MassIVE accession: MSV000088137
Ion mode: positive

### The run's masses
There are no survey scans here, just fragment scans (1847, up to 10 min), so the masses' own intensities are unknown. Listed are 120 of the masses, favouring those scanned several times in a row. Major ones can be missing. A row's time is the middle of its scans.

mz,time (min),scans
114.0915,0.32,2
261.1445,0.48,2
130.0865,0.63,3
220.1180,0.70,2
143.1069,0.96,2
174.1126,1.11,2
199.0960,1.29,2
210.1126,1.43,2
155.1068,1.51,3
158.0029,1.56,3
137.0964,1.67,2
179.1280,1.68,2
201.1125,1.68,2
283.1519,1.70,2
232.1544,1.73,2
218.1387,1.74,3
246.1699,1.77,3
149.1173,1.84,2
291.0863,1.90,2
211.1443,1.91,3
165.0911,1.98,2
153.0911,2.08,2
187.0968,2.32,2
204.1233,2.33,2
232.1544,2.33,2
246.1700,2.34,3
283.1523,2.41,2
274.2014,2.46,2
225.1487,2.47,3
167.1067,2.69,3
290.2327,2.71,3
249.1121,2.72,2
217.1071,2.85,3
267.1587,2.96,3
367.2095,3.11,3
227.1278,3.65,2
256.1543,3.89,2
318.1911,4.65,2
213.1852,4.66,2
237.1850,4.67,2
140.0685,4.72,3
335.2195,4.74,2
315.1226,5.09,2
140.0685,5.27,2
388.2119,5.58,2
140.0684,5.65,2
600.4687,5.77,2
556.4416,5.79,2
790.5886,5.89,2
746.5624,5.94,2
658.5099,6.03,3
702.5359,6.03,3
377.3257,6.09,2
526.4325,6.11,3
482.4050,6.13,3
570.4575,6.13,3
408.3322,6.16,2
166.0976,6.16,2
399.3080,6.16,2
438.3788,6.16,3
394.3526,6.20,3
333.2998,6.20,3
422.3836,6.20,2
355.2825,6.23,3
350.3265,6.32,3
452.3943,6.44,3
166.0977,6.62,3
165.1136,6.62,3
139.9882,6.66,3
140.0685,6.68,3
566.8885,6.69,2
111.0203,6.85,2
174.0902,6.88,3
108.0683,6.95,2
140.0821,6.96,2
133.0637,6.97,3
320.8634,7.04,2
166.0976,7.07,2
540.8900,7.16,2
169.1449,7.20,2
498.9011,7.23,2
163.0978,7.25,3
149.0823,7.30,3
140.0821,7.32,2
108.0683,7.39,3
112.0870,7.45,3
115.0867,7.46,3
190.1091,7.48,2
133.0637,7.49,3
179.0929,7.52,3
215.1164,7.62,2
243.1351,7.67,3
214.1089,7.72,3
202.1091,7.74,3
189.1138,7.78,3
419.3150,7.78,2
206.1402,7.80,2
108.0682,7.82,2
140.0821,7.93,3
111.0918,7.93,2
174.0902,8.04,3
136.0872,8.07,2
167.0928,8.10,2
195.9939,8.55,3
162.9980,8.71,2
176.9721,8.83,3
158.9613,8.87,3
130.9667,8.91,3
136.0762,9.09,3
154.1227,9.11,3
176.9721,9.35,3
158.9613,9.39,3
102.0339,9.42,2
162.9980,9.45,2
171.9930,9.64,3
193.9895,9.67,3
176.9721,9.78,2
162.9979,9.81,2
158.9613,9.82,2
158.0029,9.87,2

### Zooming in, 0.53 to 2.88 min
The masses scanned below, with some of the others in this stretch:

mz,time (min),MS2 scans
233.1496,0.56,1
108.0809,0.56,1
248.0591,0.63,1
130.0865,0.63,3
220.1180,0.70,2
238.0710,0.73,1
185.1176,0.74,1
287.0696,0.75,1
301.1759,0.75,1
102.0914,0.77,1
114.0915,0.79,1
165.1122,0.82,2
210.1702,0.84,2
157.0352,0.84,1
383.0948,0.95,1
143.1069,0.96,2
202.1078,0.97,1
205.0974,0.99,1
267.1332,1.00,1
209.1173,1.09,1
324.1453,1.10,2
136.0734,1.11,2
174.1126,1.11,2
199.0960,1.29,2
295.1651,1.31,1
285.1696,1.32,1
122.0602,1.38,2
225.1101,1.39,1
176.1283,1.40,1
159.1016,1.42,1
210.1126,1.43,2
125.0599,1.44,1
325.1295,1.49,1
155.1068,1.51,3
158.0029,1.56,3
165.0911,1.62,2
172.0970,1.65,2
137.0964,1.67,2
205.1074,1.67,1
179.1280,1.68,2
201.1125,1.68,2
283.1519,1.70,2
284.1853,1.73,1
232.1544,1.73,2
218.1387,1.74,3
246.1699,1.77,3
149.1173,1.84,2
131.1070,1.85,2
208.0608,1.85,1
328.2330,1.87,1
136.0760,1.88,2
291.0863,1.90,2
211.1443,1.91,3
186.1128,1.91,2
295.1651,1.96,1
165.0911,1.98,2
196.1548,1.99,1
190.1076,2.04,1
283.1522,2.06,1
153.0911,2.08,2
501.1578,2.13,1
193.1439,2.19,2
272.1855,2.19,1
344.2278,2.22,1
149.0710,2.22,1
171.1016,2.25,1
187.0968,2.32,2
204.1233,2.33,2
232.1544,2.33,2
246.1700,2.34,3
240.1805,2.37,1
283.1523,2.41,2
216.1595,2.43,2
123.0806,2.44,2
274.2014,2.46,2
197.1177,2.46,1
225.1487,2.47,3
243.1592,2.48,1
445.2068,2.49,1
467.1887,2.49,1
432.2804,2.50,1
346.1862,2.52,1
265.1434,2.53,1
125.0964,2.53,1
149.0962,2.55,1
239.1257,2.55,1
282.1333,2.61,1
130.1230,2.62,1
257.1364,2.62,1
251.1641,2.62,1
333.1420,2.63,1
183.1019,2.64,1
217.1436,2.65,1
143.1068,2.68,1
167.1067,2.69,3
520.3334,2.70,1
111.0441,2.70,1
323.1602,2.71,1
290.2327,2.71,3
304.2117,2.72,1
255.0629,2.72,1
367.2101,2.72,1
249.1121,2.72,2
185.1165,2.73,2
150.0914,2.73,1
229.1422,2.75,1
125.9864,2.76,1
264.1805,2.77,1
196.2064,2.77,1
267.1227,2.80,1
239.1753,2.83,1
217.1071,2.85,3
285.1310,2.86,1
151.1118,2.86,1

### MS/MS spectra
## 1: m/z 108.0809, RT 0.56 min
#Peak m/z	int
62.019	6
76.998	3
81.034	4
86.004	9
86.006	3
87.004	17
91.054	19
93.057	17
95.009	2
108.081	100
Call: Precursor loses NH3 to 91.054. Ion formula probably C7H10N+. Possibly formed in the source.

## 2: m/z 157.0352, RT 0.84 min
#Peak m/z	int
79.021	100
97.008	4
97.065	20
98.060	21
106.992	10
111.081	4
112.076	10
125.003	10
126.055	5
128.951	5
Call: Ion formula probably C4H13O2S2+. (p = 0.51)

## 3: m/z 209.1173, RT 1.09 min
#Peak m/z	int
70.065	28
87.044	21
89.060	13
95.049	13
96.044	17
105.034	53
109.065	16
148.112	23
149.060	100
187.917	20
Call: Low-mass fragments fit 148.112 C10H14N+, 109.065 C7H9O+, 95.049 C6H7O+, 87.044 C4H7O2+, 70.065 C4H8N+. Formula: undetermined. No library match.

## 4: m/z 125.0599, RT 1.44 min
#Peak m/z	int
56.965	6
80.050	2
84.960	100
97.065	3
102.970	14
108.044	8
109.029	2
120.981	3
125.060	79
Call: Composition C7H9O2+; not identified further. Possibly formed in the source. Much of the strong signal is not assigned to this ion.

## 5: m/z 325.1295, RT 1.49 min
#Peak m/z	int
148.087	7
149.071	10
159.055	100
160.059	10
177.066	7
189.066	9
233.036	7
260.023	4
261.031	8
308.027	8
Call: Peaks explained: 189.066 C10H9N2O2+, 177.066 C9H9N2O2+, 159.055 C9H7N2O+, 149.071 C8H9N2O+, 148.087 C8H10N3+. Likely formula C17H16N4O3 ([M+H]+, ion C17H17N4O3+). (p = 0.79).
Structure candidates for C17H16N4O3 [M+H]+, most likely first: 8% Cn1cnc2cc(C(=O)N(CCC(=O)O)c3ccccn3)ccc21; 8% CCN(C(=O)c1ccc2c(c1)nc(C(=O)O)n2C)c1ccccn1 (in silico); 84% not listed

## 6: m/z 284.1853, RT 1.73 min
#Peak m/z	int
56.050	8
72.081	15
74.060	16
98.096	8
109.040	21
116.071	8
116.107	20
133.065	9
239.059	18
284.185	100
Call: Assigned ions: 116.107 C6H14NO+, 74.060 C3H8NO+. Ion formula probably C15H26NO4+. (p = 0.76)

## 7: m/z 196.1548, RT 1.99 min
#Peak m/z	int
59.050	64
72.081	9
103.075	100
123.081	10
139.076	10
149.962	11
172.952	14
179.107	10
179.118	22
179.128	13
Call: Precursor loses NH3 to 179.128. Fragments: 179.128 C8H19O4+, 103.075 C5H11O2+, 59.050 C3H7O+. [M+NH4]+ of C8H18O4; best candidate, uncertain: 2-(2-(2-ethoxyethoxy)ethoxy)ethanol, COCCOCCOCCOC. (p = 0.58).
Structure candidates for C8H18O4 [M+NH4]+, most likely first: 58% 2-(2-(2-ethoxyethoxy)ethoxy)ethanol, COCCOCCOCCOC; 42% not listed

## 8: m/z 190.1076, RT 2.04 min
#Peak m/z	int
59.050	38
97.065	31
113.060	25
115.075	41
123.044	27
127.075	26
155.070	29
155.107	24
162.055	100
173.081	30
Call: Precursor loses NH3 to 173.081, H2O + NH3 to 155.070, C2H5NO2 to 115.075. Peaks explained: 115.075 C6H11O2+, 59.050 C3H7O+. Likely formula C8H12O4 ([M+NH4]+, ion C8H16NO4+). (p = 0.97)

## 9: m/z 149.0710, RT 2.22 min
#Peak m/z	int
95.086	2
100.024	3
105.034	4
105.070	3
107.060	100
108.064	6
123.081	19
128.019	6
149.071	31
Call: Precursor loses C2H2O to 107.060. Assigned ions: 107.060 C6H7N2+, 105.034 C7H5O+. Likely formula C8H8N2O ([M+H]+, ion C8H9N2O+). (p = 0.84)

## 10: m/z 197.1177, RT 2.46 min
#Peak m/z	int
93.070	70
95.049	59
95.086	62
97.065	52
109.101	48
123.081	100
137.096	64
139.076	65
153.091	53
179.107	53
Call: Ion formula probably C11H17O3+. (p = 0.82)

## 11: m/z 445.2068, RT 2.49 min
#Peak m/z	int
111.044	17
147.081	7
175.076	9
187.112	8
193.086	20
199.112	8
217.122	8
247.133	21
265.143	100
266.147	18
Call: Neutral losses: C6H12O6 (a hexose) to 265.143. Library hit: CC(C=CC1(O)C2(C)COC1(C)CC(OC1OC(CO)C(O)C(O)C1O)C2)=CC(=O)O; C21H32O10; [M+H]+. A positional isomer or stereoisomer could give the same spectrum. Class: Prenol lipids.

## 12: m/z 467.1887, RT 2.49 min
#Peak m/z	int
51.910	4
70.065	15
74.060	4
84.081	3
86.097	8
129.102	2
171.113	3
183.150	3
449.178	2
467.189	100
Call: Elutes with scan 11, and the two masses fit one molecule, C21H32O10, as [M+H]+ there and [M+Na]+ here. Going by this scan only: Precursor loses H2O to 449.178. Low-mass fragments fit 171.113 C8H15N2O2+, 86.097 C5H12N+, 84.081 C5H10N+, 74.060 C3H8NO+, 70.065 C4H8N+. Formula candidates: C19H27N6O8+ 0.38; C18H31N2O12+ 0.09. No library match.

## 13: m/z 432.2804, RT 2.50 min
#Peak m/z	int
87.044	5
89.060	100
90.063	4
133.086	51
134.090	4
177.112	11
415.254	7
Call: Fragment formulas: 177.112 C8H17O4+, 133.086 C6H13O3+, 89.060 C4H9O2+. [M+NH4]+ of C18H38O10, probably Nonaethylene glycol, OCCOCCOCCOCCOCCOCCOCCOCCOCCO. (p = 0.88). Class: Organooxygen compounds.
Structure candidates for C18H38O10 [M+NH4]+, most likely first: 88% Nonaethylene glycol, OCCOCCOCCOCCOCCOCCOCCOCCOCCO; 12% not listed

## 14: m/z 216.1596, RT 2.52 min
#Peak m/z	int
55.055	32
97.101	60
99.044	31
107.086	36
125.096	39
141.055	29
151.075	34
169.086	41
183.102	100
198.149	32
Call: Precursor loses H2O to 198.149, C3H9NO2 to 125.096. Assigned product ions: 125.096 C8H13O+, 97.101 C7H13+. Likely formula C11H21NO3 ([M+H]+, ion C11H22NO3+). (p = 0.76)

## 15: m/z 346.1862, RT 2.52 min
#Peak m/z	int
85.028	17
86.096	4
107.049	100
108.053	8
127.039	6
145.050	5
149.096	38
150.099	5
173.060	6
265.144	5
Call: Tentatively Rhododendrin, CC(CCc1ccc(O)cc1)OC1OC(CO)C(O)C(O)C1O or a related isomer (C16H24O7, [M+NH4]+). (p = 0.68) Class: Fatty Acyls.

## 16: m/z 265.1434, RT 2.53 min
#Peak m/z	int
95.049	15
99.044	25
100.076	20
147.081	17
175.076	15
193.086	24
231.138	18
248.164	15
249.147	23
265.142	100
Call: Assigned ions: 193.086 C11H13O3+, 99.044 C5H7O2+. Likely formula C15H20O4 ([M+H]+, ion C15H21O4+). (p = 0.82)

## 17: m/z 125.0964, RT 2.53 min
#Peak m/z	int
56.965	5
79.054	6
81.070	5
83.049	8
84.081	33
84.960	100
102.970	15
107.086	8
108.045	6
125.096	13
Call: Low-mass fragments fit 107.086 C8H11+, 84.081 C5H10N+, 83.049 C5H7O+, 81.070 C6H9+, 79.054 C6H7+. Formula: undetermined. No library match.

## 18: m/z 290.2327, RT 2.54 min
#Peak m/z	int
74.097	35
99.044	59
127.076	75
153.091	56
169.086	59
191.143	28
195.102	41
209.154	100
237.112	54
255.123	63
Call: Peaks explained: 209.154 C13H21O2+, 191.143 C13H19O+, 153.091 C9H13O2+, 127.076 C7H11O2+, 99.044 C5H7O2+. Ion formula probably C15H32NO4+. (p = 0.74)

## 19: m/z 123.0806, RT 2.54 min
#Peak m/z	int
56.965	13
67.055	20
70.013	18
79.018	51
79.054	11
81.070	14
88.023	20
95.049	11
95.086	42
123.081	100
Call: Precursor loses CO to 95.086, C2H4 to 95.049, C2H2O to 81.070. Assigned ions: 95.086 C7H11+, 81.070 C6H9+, 79.018 C5H3O+, 67.055 C5H7+. Likely formula C8H10O ([M+H]+, ion C8H11O+). (p = 0.85)

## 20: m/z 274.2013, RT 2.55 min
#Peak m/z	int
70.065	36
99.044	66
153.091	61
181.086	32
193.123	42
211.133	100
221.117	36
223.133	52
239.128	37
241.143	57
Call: Fragments: 211.133 C12H19O3+, 193.123 C12H17O2+, 99.044 C5H7O2+. Ion formula probably C14H28NO4+. (p = 0.63)

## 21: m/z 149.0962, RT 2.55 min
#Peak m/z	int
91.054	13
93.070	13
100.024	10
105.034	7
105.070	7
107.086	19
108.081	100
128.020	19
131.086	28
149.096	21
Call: Precursor loses H2O to 131.086, C2H2O to 107.086. Fragment formulas: 131.086 C10H11+, 107.086 C8H11+. Composition C10H13O+; not identified further. Much of the strong signal is not assigned to this ion.

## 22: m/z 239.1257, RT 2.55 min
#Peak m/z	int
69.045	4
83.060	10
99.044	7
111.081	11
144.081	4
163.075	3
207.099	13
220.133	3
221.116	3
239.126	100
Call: Precursor loses H2O to 221.116, CH4O to 207.099. Fragment formulas: 207.099 C10H16NaO3+, 111.081 C7H11O+, 99.044 C5H7O2+. Likely formula C11H20O4 ([M+Na]+, ion C11H20NaO4+). (p = 0.74)

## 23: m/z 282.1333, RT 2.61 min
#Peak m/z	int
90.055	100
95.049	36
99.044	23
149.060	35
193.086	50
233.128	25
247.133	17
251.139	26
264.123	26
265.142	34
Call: Precursor loses H2O to 264.123. Assigned ions: 264.123 C14H18NO4+, 193.086 C11H13O3+, 149.060 C9H9O2+, 99.044 C5H7O2+, 95.049 C6H7O+, 90.055 C3H8NO2+. Likely formula C14H19NO5 ([M+H]+, ion C14H20NO5+). (p = 0.82) Class: Carboxylic acids and derivatives.

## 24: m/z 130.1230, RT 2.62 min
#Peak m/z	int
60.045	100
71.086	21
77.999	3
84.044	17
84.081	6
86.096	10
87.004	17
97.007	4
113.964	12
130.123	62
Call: Fragments: 71.086 C5H11+, 60.045 C2H6NO+. Likely formula C7H15NO ([M+H]+, ion C7H16NO+). (p = 0.90).
Structure candidates for C7H15NO [M+H]+, most likely first: 11% N-(2-methylbutyl)acetamide, CCC(C)CNC(C)=O; 9% N-pentylacetamide, CCCCCNC(C)=O; 7% N-(3-Methylbutyl)acetamide, CC(=O)NCCC(C)C; 73% not listed

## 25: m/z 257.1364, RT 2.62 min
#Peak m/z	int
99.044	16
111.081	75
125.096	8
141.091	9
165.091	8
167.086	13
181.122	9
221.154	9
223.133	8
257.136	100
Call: Ion formula probably C11H22NaO5+. This ion alone may not settle the call. (p = 0.85)

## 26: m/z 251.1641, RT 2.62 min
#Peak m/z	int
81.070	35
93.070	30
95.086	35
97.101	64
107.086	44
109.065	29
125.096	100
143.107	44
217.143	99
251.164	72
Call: Fragment formulas: 143.107 C8H15O2+, 125.096 C8H13O+, 107.086 C8H11+, 97.101 C7H13+, 95.086 C7H11+, 81.070 C6H9+. Likely formula C15H22O3 ([M+H]+, ion C15H23O3+). (p = 0.77)

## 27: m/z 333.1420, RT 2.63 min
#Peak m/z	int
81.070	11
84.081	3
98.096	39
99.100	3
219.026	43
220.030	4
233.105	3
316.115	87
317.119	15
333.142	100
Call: Precursor loses NH3 to 316.115. Fragments: 316.115 C15H17F3NO3+, 219.026 C9H6F3O3+, 98.096 C6H12N+, 81.070 C6H9+. [M+H]+ of C15H19F3N2O3; best candidate, uncertain: Flecainide meta-O-dealkylated, O=C(NCC1CCCCN1)c1cc(O)ccc1OCC(F)(F)F. (p = 0.68). Class: Benzene and substituted derivatives.
Structure candidates for C15H19F3N2O3 [M+H]+, most likely first: 68% Flecainide meta-O-dealkylated, O=C(NCC1CCCCN1)c1cc(O)ccc1OCC(F)(F)F; 32% not listed

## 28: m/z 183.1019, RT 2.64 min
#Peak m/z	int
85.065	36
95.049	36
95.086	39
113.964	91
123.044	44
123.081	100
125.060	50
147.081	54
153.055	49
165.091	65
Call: Fragment formulas: 165.091 C10H13O2+, 153.055 C8H9O3+, 147.081 C10H11O+, 125.060 C7H9O2+, 123.081 C8H11O+, 123.044 C7H7O2+. Composition C10H15O3+; not identified further. Possibly formed in the source. (p = 0.99)

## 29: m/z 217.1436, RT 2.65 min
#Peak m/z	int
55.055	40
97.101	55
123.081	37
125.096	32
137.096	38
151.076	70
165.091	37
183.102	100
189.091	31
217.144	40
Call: Fragment formulas: 183.102 C10H15O3+, 151.076 C9H11O2+, 97.101 C7H13+, 55.055 C4H7+. A weak lead: MG 8:1, C11H20O4, [M+H]+. (p = 0.54)

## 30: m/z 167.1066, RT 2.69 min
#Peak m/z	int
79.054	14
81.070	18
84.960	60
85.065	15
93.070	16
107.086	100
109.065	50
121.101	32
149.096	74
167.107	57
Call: Assigned ions: 149.096 C10H13O+, 121.101 C9H13+, 109.065 C7H9O+, 107.086 C8H11+, 93.070 C7H9+, 81.070 C6H9+. Composition C10H15O2+; not identified further. (p = 1.00)

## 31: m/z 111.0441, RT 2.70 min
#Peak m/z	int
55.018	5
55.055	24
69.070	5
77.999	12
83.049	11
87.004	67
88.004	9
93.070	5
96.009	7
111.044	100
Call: Precursor loses CO to 83.049. Fragment formulas: 83.049 C5H7O+, 55.055 C4H7+. Composition C6H7O2+; not identified further. Possibly formed in the source.

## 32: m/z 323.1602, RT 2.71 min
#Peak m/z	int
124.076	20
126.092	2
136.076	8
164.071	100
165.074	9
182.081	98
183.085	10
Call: Peaks explained: 182.081 C9H12NO3+, 164.071 C9H10NO2+, 136.076 C8H10NO+, 124.076 C7H10NO+. Ion formula probably C16H23N2O5+. (p = 0.51)

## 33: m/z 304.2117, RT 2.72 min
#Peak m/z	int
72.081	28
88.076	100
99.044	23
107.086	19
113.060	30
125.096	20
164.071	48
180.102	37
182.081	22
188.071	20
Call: Ion formula probably C15H30NO5+. A better scan would help confirm this. (p = 0.77)

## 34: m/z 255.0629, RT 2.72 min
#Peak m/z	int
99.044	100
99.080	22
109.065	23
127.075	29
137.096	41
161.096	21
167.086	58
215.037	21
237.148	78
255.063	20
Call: Low-mass fragments fit 127.075 C7H11O2+, 109.065 C7H9O+, 99.080 C6H11O+, 99.044 C5H7O2+. Formula: undetermined. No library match.

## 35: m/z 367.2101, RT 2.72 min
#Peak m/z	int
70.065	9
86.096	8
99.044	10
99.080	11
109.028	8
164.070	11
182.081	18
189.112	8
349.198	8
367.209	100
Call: Low-mass fragments fit 109.028 C6H5O2+, 99.080 C6H11O+, 99.044 C5H7O2+, 86.096 C5H12N+, 70.065 C4H8N+. Formula: undetermined. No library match.

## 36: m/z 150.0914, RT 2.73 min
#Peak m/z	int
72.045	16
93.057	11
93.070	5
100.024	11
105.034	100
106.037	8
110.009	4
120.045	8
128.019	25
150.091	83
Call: Precursor loses C2H7N to 105.034, C6H6 to 72.045. Peaks explained: 120.045 C7H6NO+, 105.034 C7H5O+, 72.045 C3H6NO+. Composition C9H12NO+; not identified further. (p = 0.95).
Structure candidates, most likely first: 40% [hydroxy(phenyl)methylidene]-dimethylazanium, C[N+](C)=C(O)c1ccccc1 as [M+H]+; 10% N-ethylbenzamide, CCNC(=O)c1ccccc1 as [M+H]+; 50% not listed

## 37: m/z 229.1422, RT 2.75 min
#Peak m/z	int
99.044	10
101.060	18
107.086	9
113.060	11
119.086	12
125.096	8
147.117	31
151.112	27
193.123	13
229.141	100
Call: Low-mass fragments fit 151.112 C10H15O+, 113.060 C6H9O2+, 107.086 C8H11+, 101.060 C5H9O2+, 99.044 C5H7O2+. Formula: undetermined. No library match.

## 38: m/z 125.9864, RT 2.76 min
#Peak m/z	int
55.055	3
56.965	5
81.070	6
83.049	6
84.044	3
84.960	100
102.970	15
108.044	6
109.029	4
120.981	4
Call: Reads as calcium adduct ion (CaC3H4NO2+). (p = 0.65)

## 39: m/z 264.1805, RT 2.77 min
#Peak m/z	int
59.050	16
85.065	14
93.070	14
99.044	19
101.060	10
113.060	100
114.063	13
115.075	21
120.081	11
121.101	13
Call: Ion formula probably C12H26NO5+. A better scan would help confirm this. (p = 0.78)

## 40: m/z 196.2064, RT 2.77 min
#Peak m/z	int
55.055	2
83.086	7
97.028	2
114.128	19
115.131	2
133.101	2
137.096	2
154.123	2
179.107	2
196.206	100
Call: Assigned ions: 114.128 C7H16N+, 83.086 C6H11+. [M+H]+ of C13H25N; best candidate, uncertain: N,N-Dicyclohexylmethylamine, CN(C1CCCCC1)C1CCCCC1. (p = 0.61). Class: Organonitrogen compounds.
Structure candidates for C13H25N [M+H]+, most likely first: 61% N,N-Dicyclohexylmethylamine, CN(C1CCCCC1)C1CCCCC1; 7% N-hept-6-enylcyclohexanamine, C=CCCCCCNC1CCCCC1; 32% not listed

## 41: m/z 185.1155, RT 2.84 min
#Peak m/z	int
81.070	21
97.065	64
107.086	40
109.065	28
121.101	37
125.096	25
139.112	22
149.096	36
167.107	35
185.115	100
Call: Low-mass fragments fit 125.096 C8H13O+, 121.101 C9H13+, 109.065 C7H9O+, 107.086 C8H11+, 97.065 C6H9O+. Formula: undetermined. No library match.

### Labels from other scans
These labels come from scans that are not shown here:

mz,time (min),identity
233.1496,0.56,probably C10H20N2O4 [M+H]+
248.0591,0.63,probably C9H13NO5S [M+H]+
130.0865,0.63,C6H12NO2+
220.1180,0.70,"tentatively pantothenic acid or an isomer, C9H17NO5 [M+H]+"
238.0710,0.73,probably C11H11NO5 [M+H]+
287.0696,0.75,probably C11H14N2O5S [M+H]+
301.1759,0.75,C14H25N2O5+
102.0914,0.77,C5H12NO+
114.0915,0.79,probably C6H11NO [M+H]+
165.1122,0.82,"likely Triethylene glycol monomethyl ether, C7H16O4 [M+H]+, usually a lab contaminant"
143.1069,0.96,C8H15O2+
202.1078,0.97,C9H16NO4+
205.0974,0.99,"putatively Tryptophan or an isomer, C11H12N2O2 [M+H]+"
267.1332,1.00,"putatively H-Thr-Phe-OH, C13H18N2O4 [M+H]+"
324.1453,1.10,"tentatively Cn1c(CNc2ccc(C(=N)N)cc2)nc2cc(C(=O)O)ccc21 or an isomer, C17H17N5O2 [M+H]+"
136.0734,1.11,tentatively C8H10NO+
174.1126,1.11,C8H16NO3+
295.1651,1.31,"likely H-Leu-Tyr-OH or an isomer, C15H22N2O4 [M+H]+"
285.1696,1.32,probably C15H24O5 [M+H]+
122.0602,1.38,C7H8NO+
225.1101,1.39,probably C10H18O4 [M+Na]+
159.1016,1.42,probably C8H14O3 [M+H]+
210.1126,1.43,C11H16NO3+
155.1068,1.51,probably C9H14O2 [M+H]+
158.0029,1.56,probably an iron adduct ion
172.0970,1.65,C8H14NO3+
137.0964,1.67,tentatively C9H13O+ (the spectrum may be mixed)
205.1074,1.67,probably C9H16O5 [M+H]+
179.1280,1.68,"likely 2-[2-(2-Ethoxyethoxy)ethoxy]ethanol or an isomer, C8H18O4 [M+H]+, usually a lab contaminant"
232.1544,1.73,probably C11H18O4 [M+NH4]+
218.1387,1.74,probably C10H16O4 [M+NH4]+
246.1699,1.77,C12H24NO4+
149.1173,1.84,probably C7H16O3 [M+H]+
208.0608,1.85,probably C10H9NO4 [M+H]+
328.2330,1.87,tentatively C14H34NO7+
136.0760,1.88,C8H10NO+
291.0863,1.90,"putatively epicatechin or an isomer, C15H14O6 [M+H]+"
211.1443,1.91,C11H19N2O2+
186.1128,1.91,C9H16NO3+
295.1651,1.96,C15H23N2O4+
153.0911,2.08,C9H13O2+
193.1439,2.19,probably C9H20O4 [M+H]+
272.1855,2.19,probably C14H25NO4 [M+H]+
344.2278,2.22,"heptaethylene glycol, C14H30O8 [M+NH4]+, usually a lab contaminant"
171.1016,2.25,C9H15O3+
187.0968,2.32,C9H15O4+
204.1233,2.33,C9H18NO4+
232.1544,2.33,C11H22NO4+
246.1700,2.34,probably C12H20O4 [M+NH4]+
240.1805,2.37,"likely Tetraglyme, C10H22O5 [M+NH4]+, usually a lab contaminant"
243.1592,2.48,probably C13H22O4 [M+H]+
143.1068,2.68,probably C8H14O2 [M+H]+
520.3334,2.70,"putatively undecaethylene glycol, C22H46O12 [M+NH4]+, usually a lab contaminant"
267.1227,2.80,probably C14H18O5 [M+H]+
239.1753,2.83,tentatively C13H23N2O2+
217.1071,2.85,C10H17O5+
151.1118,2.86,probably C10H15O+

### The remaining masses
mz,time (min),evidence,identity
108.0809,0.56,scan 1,tentatively C7H10N+
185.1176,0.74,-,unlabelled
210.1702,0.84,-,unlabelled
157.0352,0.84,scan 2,tentatively C4H13O2S2+
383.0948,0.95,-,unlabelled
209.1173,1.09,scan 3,unlabelled
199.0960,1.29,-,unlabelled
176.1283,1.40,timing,probably [M+NH4]+ of the molecule that gives 159.1016 (C8H14O3)
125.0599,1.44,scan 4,probably C7H9O2+ (the spectrum may be mixed)
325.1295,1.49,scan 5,probably C17H16N4O3 [M+H]+
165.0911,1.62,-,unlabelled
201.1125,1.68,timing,probably [M+H]+ of the molecule that gives 218.1387 (C10H16O4)
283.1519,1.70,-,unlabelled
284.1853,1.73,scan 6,tentatively C15H26NO4+
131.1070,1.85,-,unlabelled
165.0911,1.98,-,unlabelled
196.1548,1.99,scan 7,"tentatively 2-(2-(2-ethoxyethoxy)ethoxy)ethanol, C8H18O4 [M+NH4]+, usually a lab contaminant"
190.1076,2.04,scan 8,probably C8H12O4 [M+NH4]+
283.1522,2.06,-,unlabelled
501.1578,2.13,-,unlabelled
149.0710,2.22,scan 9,probably C8H8N2O [M+H]+
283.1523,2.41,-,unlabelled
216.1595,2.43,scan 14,probably C11H21NO3 [M+H]+
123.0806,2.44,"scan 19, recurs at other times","probably C8H10O [M+H]+ (perhaps background, or a peak's tail)"
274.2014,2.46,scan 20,tentatively C14H28NO4+
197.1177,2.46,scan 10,tentatively C11H17O3+
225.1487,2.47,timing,probably [M+H-H2O]+ of the molecule that gives 243.1592 (C13H22O4)
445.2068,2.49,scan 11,"putatively CC(C=CC1(O)C2(C)COC1(C)CC(OC1OC(CO)C(O)C(O)C1O)C2)=CC(=O)O or an isomer, C21H32O10 [M+H]+"
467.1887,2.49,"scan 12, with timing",probably [M+Na]+ of the molecule that gives 445.2068 (C21H32O10)
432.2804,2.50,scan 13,"likely Nonaethylene glycol, C18H38O10 [M+NH4]+, usually a lab contaminant"
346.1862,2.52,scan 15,"tentatively Rhododendrin or an isomer, C16H24O7 [M+NH4]+"
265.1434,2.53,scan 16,probably C15H20O4 [M+H]+
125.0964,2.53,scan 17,unlabelled
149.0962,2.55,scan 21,probably C10H13O+ (the spectrum may be mixed)
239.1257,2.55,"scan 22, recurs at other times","probably C11H20O4 [M+Na]+ (perhaps background, or a peak's tail)"
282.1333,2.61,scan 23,probably C14H19NO5 [M+H]+
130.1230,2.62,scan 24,probably C7H15NO [M+H]+
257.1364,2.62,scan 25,tentatively C11H22NaO5+
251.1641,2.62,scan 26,probably C15H22O3 [M+H]+
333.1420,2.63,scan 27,"tentatively Flecainide meta-O-dealkylated, C15H19F3N2O3 [M+H]+"
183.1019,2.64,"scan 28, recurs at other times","C10H15O3+ (perhaps background, or a peak's tail)"
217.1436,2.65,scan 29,"tentatively MG 8:1, C11H20O4 [M+H]+"
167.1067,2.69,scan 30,C10H15O2+
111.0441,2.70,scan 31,probably C6H7O2+
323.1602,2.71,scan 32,tentatively C16H23N2O5+
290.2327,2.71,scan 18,tentatively C15H32NO4+
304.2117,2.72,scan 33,tentatively C15H30NO5+
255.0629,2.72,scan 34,unlabelled
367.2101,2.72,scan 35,unlabelled
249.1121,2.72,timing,probably [M+H-H2O]+ of the molecule that gives 267.1227 (C14H18O5)
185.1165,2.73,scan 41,unlabelled
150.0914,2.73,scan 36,C9H12NO+
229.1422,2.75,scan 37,unlabelled
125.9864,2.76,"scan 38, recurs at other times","probably a calcium adduct ion (perhaps background, or a peak's tail)"
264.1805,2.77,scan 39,tentatively C12H26NO5+
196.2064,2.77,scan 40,"tentatively N,N-Dicyclohexylmethylamine, C13H25N [M+H]+, usually a lab contaminant"
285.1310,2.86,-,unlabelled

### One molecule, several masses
- At 1.42 min, 2 masses probably come from one molecule, C8H14O3: 159.1016 [M+H]+ and 176.1283 [M+NH4]+.
- At 1.74 min, 2 masses probably come from one molecule, C10H16O4: 218.1387 [M+NH4]+ and 201.1125 [M+H]+.
- At 2.48 min, 2 masses probably come from one molecule, C13H22O4: 243.1592 [M+H]+ and 225.1487 [M+H-H2O]+.
- At 2.49 min, 2 masses probably come from one molecule, putatively CC(C=CC1(O)C2(C)COC1(C)CC(OC1OC(CO)C(O)C(O)C1O)C2)=CC(=O)O or an isomer (C21H32O10): 445.2068 [M+H]+ and 467.1887 [M+Na]+.
- At 2.80 min, 2 masses probably come from one molecule, C14H18O5: 267.1227 [M+H]+ and 249.1121 [M+H-H2O]+.